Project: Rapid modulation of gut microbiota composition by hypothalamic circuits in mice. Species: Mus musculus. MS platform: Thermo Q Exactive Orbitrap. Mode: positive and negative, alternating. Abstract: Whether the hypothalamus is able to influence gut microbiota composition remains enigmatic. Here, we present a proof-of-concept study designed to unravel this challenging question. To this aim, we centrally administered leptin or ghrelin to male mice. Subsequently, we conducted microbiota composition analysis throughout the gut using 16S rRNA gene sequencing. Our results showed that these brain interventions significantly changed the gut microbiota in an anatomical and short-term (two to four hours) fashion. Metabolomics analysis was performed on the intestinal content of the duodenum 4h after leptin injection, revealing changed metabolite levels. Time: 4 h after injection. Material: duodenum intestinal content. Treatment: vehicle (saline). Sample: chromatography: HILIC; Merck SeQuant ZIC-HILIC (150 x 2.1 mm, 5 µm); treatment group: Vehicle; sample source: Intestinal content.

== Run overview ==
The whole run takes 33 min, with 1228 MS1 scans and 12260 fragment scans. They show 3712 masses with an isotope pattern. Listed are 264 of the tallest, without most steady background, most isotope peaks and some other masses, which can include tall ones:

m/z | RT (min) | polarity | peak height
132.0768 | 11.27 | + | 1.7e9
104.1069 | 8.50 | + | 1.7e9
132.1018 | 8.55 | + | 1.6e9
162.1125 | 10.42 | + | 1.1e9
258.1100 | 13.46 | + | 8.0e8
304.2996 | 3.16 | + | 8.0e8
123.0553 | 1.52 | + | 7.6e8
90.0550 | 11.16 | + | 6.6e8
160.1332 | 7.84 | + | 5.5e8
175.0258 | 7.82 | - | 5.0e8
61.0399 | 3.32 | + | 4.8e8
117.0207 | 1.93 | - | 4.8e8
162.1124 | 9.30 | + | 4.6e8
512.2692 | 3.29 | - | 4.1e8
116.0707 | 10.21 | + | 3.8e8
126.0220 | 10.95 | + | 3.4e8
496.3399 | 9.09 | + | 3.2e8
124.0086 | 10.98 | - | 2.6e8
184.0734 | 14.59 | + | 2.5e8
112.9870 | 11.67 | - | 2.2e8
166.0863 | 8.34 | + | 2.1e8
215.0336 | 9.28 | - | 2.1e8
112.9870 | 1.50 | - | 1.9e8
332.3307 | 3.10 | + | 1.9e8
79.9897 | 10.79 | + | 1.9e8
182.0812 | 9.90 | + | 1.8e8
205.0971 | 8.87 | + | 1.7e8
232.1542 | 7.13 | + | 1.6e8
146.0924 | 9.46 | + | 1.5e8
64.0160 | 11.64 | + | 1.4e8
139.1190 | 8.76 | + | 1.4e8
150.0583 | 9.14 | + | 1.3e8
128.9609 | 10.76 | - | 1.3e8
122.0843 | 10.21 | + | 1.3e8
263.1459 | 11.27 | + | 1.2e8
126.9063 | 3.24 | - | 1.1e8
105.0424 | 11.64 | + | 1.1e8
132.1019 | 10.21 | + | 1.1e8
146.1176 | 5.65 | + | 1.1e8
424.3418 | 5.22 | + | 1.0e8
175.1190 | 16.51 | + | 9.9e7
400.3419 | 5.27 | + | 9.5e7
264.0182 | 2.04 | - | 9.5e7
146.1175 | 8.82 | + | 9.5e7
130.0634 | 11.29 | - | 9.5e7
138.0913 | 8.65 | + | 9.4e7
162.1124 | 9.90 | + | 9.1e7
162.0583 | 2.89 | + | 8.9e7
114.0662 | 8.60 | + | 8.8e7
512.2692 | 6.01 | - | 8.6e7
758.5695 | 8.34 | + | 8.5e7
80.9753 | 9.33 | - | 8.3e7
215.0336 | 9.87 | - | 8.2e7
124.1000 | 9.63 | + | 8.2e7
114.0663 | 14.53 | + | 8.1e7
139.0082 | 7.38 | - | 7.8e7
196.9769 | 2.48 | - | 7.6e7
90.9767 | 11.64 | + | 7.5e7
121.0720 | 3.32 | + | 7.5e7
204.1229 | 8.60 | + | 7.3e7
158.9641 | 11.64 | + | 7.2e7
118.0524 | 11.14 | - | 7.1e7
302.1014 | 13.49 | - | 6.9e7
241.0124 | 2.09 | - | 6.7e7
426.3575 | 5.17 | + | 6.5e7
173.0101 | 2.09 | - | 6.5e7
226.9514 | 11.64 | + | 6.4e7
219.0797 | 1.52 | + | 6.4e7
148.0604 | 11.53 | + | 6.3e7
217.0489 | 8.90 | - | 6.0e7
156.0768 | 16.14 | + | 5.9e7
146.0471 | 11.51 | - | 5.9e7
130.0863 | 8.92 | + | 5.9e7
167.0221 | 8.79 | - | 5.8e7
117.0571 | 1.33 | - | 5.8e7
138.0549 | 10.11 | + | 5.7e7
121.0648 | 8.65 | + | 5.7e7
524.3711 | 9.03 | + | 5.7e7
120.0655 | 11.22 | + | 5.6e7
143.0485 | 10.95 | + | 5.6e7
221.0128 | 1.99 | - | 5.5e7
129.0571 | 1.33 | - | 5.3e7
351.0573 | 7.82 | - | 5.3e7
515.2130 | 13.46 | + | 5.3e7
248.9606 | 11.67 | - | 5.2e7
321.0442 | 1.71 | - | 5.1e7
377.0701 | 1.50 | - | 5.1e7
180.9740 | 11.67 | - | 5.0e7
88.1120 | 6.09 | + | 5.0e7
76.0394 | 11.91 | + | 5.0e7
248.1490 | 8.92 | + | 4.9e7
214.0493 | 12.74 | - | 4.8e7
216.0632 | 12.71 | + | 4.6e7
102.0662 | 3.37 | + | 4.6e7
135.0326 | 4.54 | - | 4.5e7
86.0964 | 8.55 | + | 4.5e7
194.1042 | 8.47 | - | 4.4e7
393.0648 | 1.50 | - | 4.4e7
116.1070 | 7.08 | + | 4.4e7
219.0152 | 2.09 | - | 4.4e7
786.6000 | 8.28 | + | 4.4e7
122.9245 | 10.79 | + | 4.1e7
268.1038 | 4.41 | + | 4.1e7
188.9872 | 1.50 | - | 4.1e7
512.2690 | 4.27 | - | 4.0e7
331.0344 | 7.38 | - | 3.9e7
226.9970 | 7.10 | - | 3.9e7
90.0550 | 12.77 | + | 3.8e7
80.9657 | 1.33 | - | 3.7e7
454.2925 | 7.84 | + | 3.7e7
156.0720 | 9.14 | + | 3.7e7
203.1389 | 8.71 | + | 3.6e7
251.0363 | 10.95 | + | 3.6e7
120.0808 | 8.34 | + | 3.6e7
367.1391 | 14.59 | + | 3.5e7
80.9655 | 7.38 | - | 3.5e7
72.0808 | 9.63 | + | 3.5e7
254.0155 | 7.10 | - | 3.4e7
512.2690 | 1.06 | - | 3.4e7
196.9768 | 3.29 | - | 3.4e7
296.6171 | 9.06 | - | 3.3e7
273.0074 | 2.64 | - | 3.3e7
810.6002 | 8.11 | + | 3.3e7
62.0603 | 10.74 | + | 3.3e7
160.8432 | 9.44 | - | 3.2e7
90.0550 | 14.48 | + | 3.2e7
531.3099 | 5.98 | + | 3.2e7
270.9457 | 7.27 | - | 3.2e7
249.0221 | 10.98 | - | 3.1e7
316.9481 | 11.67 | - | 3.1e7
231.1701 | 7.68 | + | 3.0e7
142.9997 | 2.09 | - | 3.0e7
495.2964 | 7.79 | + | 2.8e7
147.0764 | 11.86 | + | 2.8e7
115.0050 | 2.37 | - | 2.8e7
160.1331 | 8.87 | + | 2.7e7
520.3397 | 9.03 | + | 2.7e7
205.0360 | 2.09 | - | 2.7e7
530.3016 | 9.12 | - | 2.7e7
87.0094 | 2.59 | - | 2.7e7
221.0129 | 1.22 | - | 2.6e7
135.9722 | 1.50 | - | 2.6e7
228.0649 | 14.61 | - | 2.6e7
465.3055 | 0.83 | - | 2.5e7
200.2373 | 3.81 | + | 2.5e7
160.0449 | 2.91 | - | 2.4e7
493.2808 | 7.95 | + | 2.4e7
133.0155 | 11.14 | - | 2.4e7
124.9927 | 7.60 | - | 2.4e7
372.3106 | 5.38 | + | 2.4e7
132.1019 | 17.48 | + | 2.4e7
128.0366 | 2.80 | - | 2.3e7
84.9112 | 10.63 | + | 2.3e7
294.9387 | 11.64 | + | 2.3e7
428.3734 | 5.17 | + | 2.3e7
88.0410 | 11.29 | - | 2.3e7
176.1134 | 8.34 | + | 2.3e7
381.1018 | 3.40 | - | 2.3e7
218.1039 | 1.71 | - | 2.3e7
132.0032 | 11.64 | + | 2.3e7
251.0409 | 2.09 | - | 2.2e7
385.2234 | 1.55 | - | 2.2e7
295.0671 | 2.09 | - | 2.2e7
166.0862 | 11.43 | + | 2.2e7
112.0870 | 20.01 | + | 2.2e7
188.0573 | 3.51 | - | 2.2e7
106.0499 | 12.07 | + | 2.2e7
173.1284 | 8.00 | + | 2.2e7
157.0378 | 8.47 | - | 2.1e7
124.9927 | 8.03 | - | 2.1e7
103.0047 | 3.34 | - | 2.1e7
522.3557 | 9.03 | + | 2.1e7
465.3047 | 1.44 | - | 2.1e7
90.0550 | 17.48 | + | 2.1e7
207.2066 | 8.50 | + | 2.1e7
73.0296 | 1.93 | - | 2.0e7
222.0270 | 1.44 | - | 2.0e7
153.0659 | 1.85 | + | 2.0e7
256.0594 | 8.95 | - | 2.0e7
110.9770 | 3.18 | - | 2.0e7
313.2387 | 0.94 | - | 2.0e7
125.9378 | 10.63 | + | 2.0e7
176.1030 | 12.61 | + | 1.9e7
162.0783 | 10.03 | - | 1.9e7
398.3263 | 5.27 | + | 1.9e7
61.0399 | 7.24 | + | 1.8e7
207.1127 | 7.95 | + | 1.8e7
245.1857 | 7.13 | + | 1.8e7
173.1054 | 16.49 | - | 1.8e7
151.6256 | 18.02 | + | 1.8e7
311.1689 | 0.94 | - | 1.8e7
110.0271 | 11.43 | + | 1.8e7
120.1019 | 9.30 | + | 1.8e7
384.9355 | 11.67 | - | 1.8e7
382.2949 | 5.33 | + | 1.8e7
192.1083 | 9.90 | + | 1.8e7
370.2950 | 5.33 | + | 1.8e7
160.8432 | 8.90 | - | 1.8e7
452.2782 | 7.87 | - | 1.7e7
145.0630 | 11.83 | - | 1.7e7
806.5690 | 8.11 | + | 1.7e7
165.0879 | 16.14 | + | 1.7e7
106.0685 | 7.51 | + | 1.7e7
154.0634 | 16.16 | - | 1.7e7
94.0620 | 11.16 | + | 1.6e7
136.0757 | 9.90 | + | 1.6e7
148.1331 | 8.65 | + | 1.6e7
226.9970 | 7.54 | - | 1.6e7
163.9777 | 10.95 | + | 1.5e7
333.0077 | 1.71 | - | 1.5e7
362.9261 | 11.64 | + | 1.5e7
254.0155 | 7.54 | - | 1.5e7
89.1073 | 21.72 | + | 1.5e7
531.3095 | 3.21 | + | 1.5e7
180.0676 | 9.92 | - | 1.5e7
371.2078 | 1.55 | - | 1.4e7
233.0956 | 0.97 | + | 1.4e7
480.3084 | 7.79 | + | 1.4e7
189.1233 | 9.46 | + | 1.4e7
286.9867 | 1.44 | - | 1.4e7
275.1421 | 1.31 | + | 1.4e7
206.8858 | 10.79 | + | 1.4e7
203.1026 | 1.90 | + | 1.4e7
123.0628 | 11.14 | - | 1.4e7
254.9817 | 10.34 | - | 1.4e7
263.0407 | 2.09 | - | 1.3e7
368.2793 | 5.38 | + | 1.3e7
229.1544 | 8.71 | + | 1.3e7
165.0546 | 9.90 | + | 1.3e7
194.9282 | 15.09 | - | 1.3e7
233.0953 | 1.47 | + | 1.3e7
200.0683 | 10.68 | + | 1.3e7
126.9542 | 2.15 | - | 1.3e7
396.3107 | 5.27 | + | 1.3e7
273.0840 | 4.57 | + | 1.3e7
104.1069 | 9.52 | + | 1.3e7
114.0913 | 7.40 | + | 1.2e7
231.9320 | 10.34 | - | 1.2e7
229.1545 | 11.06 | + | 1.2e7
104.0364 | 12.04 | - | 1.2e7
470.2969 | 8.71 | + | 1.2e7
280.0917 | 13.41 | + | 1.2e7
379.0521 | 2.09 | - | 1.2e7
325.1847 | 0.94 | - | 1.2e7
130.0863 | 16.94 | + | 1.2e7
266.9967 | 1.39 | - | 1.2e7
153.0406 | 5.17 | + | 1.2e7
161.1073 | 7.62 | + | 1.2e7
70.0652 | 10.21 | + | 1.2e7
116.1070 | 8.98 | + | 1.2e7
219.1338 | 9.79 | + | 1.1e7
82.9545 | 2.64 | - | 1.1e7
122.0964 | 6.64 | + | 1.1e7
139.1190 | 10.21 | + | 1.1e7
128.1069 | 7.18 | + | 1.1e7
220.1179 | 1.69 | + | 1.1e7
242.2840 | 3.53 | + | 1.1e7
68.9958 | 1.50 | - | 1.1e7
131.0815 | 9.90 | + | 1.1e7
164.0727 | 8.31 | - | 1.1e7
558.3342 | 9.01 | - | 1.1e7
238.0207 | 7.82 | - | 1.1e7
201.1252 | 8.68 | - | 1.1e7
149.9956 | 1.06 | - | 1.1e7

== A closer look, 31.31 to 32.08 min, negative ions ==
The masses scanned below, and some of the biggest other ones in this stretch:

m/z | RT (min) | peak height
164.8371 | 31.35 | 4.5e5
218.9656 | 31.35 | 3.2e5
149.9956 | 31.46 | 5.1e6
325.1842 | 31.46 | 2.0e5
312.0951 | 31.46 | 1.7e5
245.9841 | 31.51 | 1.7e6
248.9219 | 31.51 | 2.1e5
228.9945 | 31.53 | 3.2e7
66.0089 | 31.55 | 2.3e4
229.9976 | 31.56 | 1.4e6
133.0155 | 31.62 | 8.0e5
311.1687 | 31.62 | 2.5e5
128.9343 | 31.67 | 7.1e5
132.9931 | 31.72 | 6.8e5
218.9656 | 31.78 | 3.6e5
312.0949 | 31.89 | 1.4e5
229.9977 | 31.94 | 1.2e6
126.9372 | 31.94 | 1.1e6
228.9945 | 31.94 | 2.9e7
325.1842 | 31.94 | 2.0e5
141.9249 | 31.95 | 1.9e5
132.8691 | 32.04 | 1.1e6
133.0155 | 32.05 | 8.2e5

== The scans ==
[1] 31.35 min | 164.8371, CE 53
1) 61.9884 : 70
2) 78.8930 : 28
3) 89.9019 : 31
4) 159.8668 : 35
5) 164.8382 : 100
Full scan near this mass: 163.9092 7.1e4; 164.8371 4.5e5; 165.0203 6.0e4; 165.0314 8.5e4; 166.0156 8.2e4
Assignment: Reads as inorganic or metal-containing ion. (p = 0.65)

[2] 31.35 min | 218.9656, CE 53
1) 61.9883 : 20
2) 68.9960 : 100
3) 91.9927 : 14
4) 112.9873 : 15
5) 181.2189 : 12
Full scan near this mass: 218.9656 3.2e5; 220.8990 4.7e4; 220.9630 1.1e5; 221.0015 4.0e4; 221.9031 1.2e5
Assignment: Tentative composition C3H2ClF6O2-. This scan alone may not settle the call. (p = 0.83).
Peak assignments:
68.9960: CF3-

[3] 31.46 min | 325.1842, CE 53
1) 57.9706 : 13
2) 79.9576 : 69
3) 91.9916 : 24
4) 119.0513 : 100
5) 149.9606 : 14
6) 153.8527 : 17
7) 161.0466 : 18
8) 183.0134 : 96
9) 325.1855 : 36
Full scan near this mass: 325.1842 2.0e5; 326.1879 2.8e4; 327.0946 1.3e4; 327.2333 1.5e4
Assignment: Ion formula C18H29O3S-; adduct and structure open. This scan alone may not settle the call.

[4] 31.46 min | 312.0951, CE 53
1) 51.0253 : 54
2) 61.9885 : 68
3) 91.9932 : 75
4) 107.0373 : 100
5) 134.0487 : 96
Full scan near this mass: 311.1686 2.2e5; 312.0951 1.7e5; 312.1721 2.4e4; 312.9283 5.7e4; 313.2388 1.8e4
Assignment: Tentative composition C11H14N5O6-. (p = 0.52).
Peak assignments:
107.0373: C4H3N4-
134.0487: C7H6N2O-•

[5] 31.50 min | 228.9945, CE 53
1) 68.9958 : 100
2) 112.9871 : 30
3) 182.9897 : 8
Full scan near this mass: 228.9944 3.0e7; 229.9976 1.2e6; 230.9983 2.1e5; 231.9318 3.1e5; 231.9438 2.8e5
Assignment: Tentative composition C4H3F6O4-. (p = 0.84).
Peak assignments:
68.9958: CF3-
182.9897: C3HF6O2-

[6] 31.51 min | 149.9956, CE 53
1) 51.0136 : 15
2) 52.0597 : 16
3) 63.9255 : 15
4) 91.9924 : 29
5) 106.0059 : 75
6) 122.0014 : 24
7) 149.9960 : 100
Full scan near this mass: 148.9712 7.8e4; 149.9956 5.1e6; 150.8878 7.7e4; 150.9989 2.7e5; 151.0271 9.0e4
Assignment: Losses from the precursor: CO to 122.0014, CO2 to 106.0059. Formula: undetermined. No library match.

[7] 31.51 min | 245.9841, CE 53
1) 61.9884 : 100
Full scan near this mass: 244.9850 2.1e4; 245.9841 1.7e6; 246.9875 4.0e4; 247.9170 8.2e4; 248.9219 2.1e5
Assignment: Tentative formulas, best first: C4H9NO7PS- 0.14. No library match.

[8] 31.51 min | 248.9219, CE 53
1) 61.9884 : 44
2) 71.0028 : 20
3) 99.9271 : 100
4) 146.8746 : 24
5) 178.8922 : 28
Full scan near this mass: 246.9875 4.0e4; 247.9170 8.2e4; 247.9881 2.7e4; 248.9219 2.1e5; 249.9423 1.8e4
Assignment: Reads as inorganic or metal-containing ion. (p = 0.65)

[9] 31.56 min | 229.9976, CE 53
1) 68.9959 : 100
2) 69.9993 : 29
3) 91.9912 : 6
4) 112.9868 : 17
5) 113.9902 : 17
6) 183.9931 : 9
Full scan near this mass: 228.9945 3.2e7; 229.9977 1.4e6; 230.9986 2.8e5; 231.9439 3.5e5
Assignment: Ion formula C4H3F6O4-; adduct and structure open. The selected precursor is its M+1 isotope peak. (p = 0.90)

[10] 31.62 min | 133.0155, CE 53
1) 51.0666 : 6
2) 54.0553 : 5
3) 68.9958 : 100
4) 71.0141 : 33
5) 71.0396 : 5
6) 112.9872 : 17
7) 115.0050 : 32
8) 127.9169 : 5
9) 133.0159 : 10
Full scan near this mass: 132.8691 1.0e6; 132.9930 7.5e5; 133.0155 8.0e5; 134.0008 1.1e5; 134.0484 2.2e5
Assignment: Tentative composition C5HN4O-. This scan alone may not settle the call. Some main peaks are unassigned, so the spectrum may be mixed. The spectrum may be mixed.

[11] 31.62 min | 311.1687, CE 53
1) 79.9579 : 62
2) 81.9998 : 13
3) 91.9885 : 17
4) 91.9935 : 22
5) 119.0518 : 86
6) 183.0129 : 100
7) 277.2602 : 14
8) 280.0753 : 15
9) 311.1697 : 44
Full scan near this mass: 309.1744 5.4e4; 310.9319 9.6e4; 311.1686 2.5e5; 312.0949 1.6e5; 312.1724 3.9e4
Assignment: C17H27O3S-; most likely C17H28O3S as [M-H]-. No structure assigned. (p = 0.97).
Peak assignments:
183.0129: C8H7O3S-
311.1697: C17H27O3S- precursor
Structure candidates for C17H28O3S [M-H]-, most likely first:
4-undecan-3-ylbenzenesulfonic acid, CCCCCCCCC(CC)c1ccc(S(=O)(=O)O)cc1 (10%)
C11-LAS, CCCCCCC(CCCC)c1ccc(S(=O)(=O)O)cc1 (7%)
4-undecan-6-ylbenzenesulfonic acid, CCCCCC(CCCCC)c1ccc(S(=O)(=O)O)cc1 (5%)
4-undecan-2-ylbenzenesulfonic acid, CCCCCCCCCC(C)c1ccc(S(=O)(=O)O)cc1 (4%)
none of these (74%)

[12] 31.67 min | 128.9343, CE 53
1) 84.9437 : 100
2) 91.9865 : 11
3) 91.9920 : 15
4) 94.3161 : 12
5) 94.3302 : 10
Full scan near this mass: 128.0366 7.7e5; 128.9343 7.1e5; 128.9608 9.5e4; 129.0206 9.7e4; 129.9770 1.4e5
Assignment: Reads as inorganic or metal-containing ion. This scan alone may not settle the call. (p = 0.78)

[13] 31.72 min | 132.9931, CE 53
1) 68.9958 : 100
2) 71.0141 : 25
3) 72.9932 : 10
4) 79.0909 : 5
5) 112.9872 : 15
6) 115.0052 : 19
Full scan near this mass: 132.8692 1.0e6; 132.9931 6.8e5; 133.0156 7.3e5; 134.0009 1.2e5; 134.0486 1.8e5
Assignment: Low-mass fragments fit 71.0141 C3H3O2-. Formula: undetermined. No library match. The spectrum may be mixed.

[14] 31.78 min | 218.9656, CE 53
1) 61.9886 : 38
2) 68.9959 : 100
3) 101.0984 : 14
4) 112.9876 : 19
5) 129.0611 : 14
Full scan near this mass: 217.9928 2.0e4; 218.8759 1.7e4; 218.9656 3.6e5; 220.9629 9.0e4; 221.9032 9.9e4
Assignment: Tentative composition C3H2ClF6O2-. This scan alone may not settle the call. (p = 0.83).
Peak assignments:
68.9959: CF3-

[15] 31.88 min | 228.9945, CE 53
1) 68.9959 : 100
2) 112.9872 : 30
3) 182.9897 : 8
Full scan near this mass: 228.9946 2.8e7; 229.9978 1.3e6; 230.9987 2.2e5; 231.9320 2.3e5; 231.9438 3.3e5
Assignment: Tentative composition C4H3F6O4-. (p = 0.84).
Peak assignments:
68.9959: CF3-
182.9897: C3HF6O2-

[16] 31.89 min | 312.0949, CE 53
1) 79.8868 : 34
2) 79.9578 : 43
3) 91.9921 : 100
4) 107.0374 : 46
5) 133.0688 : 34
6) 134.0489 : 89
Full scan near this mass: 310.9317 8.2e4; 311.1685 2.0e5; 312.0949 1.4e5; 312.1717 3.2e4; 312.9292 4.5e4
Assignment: Tentative composition C11H14N5O6-. This scan alone may not settle the call. Some main peaks are unassigned, so the spectrum may be mixed.

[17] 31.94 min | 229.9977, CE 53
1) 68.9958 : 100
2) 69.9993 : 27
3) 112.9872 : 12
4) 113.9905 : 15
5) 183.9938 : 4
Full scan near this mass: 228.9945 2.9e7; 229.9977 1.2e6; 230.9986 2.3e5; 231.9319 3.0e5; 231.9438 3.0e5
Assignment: Tentative composition C4H3F6O4-. The selected precursor is its M+1 isotope peak. (p = 0.83)

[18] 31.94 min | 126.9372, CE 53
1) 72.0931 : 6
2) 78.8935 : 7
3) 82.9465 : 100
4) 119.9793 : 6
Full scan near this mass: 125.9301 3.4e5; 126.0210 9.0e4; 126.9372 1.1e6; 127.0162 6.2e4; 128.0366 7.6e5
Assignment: Reads as inorganic or metal-containing ion. (p = 0.65)

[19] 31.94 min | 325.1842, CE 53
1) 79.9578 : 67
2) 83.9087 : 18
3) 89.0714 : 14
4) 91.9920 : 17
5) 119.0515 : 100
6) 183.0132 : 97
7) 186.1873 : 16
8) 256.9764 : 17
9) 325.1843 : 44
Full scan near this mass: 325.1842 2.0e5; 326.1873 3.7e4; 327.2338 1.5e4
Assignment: Tentative composition C18H29O3S-. This scan alone may not settle the call.

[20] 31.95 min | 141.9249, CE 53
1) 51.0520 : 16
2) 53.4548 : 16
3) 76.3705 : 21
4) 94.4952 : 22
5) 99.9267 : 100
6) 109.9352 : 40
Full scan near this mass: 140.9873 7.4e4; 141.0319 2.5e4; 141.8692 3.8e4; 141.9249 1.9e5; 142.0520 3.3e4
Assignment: Reads as inorganic or metal-containing ion. This scan alone may not settle the call. (p = 0.78)

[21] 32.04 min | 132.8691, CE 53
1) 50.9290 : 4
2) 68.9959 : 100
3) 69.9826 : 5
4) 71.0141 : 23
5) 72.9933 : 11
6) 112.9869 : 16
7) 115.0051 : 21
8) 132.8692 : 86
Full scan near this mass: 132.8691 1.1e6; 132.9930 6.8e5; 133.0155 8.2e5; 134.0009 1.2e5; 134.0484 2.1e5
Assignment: Formula: undetermined. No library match. The spectrum may be mixed.

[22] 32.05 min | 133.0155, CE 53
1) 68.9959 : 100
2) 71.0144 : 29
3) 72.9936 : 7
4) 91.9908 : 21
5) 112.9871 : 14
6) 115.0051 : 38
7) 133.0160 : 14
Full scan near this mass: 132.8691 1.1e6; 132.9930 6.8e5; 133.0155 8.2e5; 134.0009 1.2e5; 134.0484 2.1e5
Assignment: Tentative composition C5HN4O-. This scan alone may not settle the call. Some main peaks are unassigned, so the spectrum may be mixed. The spectrum may be mixed.

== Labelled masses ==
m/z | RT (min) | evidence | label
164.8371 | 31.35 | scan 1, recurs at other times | probably an inorganic or metal-containing ion (perhaps background, or a peak's tail)
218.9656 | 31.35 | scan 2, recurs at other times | tentatively C3H2ClF6O2- (perhaps background, or a peak's tail)
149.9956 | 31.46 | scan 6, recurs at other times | unassigned (perhaps background, or a peak's tail)
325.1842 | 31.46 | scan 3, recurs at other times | probably C18H29O3S- (perhaps background, or a peak's tail)
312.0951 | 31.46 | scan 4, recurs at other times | tentatively C11H14N5O6- (perhaps background, or a peak's tail)
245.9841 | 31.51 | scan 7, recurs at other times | unassigned (perhaps background, or a peak's tail)
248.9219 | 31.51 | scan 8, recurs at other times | probably an inorganic or metal-containing ion (perhaps background, or a peak's tail)
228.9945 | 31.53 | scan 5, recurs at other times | tentatively C4H3F6O4- (perhaps background, or a peak's tail)
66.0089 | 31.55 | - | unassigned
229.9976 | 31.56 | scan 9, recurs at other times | perhaps an isotope peak of C4H3F6O4- (perhaps background, or a peak's tail)
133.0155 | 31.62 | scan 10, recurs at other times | tentatively C5HN4O- (the spectrum may be mixed) (perhaps background, or a peak's tail)
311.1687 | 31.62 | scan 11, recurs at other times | probably C17H28O3S [M-H]- (perhaps background, or a peak's tail)
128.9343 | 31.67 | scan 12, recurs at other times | probably an inorganic or metal-containing ion (perhaps background, or a peak's tail)
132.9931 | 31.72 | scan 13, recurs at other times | unassigned (perhaps background, or a peak's tail)
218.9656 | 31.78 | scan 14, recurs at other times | tentatively C3H2ClF6O2- (perhaps background, or a peak's tail)
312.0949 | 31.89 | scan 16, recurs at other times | tentatively C11H14N5O6- (the spectrum may be mixed) (perhaps background, or a peak's tail)
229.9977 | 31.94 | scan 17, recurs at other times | perhaps an isotope peak of C4H3F6O4- (perhaps background, or a peak's tail)
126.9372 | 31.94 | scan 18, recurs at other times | probably an inorganic or metal-containing ion (perhaps background, or a peak's tail)
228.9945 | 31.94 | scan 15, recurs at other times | tentatively C4H3F6O4- (perhaps background, or a peak's tail)
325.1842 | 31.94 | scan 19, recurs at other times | tentatively C18H29O3S- (perhaps background, or a peak's tail)
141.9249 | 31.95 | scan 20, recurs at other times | probably an inorganic or metal-containing ion (perhaps background, or a peak's tail)
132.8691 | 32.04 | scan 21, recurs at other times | unassigned (perhaps background, or a peak's tail)
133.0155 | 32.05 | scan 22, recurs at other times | tentatively C5HN4O- (the spectrum may be mixed) (perhaps background, or a peak's tail)